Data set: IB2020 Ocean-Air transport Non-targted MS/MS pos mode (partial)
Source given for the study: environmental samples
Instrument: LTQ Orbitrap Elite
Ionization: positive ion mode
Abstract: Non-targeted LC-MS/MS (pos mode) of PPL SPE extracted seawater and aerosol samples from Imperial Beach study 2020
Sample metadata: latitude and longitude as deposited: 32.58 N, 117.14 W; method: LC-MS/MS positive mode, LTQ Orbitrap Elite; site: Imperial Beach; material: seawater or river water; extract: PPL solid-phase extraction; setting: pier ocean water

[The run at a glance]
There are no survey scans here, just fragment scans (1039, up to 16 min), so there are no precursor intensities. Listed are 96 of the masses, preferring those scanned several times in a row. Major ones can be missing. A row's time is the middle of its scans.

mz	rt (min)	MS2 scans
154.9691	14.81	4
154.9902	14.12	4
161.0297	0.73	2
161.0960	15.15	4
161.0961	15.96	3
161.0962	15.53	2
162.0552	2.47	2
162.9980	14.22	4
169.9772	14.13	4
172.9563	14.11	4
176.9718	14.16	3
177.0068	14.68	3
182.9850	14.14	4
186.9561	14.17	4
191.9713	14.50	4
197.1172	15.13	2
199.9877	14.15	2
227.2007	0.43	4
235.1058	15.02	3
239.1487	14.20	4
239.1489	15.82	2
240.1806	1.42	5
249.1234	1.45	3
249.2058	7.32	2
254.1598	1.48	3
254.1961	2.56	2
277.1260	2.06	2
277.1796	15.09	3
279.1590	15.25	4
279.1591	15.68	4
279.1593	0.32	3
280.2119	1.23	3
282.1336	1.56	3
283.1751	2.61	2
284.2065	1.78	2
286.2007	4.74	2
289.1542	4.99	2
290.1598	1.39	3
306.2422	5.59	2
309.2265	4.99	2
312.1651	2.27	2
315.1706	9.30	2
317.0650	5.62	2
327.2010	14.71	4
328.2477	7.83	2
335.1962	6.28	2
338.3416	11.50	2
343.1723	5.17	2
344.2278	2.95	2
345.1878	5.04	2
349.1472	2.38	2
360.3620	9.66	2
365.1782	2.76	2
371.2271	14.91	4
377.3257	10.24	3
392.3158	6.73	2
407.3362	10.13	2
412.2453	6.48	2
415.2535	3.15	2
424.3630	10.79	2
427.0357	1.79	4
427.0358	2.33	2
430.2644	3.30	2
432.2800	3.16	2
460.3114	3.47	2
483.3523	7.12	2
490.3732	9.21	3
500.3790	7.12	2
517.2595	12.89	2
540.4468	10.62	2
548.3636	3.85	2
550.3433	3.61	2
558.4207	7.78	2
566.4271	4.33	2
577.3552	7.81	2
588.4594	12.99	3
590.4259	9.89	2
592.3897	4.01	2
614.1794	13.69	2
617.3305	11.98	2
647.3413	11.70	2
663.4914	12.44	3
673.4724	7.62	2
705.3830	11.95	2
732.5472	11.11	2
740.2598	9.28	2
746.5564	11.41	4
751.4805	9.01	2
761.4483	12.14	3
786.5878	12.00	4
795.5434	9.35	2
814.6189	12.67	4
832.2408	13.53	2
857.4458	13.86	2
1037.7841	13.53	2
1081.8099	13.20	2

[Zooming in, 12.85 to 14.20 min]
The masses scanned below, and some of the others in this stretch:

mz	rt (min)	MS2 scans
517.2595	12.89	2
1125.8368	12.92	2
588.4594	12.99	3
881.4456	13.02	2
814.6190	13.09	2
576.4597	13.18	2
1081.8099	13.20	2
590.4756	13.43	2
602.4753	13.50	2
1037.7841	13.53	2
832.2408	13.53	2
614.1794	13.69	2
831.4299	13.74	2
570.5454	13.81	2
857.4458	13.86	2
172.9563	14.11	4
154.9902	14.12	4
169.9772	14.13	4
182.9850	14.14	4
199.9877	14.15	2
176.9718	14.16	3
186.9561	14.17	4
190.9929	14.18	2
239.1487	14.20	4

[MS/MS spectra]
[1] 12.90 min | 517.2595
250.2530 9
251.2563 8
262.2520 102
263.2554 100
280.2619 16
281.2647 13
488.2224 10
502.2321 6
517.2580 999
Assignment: Tentative composition C33H33N4O2+.

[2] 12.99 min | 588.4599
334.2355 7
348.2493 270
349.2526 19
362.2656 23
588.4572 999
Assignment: Likely formula C34H63NO5 ([M+Na]+, ion C34H63NNaO5+). Estimated probability 0.98. Likely class: Carboxylic acids and derivatives.
Peaks: 588.4572 precursor; 362.2656 C20H37NNaO3+; 348.2493 C19H35NNaO3+

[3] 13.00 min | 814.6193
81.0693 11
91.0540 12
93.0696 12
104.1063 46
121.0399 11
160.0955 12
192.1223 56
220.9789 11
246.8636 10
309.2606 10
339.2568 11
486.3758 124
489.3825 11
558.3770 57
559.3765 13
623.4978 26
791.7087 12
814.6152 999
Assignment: By mass alone: 104.1063 C5H14NO+, 93.0696 C7H9+, 91.0540 C7H7+, 81.0693 C6H9+. Commonly read as 104.1063 (choline), though other structures fit.

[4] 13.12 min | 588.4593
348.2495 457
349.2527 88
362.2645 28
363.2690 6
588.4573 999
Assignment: Likely formula C34H63NO5 ([M+Na]+, ion C34H63NNaO5+). Estimated probability 0.98. Likely class: Carboxylic acids and derivatives.
Peaks: 588.4573 precursor; 362.2645 C20H37NNaO3+; 348.2495 C19H35NNaO3+

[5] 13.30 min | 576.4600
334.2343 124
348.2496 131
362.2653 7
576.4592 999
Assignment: Tentative composition C33H63NNaO5+. Estimated probability 0.54.
Peaks: 576.4592 precursor; 362.2653 C20H37NNaO3+; 348.2496 C19H35NNaO3+; 334.2343 C18H33NNaO3+

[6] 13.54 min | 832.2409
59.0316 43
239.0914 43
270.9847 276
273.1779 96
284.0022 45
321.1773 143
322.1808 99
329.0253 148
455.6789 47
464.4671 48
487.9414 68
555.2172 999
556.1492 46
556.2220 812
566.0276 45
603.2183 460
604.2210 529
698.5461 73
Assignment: Reads as siloxane background ion. This scan alone may not settle the call. Estimated probability 0.93.

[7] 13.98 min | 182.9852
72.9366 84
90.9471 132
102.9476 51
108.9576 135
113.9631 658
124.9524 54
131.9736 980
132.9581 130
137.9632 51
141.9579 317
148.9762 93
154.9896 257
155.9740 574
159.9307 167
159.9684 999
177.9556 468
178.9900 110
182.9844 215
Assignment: Reads as inorganic or metal-containing ion. Estimated probability 0.80.

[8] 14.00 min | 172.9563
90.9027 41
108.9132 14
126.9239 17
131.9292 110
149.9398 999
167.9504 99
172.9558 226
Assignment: Reads as inorganic or metal-containing ion. Estimated probability 0.80.

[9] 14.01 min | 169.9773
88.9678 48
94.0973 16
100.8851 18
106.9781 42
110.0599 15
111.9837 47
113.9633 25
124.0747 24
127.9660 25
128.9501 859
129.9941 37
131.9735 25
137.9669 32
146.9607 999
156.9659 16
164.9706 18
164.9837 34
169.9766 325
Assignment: Reads as inorganic or metal-containing ion. Estimated probability 0.80.

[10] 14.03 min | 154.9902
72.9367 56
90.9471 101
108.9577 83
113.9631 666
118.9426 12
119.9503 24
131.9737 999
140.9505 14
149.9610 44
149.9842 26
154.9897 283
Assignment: Reads as inorganic or metal-containing ion. Estimated probability 0.80.

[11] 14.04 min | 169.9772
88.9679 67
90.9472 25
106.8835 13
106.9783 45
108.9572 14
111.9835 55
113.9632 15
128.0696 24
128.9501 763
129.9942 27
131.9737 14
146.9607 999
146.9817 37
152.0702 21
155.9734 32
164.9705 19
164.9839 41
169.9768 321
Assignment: Reads as inorganic or metal-containing ion. Estimated probability 0.80.

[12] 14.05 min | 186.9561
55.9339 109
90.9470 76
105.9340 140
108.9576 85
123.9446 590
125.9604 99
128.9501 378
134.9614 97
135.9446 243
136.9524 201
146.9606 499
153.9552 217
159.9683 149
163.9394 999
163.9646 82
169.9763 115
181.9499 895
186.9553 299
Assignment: Reads as inorganic or metal-containing ion. Estimated probability 0.80.

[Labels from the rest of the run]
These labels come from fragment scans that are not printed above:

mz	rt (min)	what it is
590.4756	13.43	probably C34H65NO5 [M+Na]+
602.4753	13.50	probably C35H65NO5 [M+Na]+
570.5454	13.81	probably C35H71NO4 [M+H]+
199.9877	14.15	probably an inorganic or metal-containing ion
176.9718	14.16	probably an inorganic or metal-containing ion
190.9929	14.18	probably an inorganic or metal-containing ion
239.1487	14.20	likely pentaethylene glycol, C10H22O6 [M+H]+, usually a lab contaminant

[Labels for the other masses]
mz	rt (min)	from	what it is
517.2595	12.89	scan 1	tentatively C33H33N4O2+
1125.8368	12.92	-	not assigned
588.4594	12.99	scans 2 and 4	probably C34H63NO5 [M+Na]+
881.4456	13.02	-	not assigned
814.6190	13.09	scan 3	not assigned
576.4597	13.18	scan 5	tentatively C33H63NNaO5+
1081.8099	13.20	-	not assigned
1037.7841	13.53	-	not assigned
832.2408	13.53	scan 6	probably a siloxane background ion
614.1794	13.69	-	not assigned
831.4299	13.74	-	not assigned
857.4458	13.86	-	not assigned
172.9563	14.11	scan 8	probably an inorganic or metal-containing ion
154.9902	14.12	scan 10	probably an inorganic or metal-containing ion
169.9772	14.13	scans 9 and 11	probably an inorganic or metal-containing ion
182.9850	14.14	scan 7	probably an inorganic or metal-containing ion
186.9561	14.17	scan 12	probably an inorganic or metal-containing ion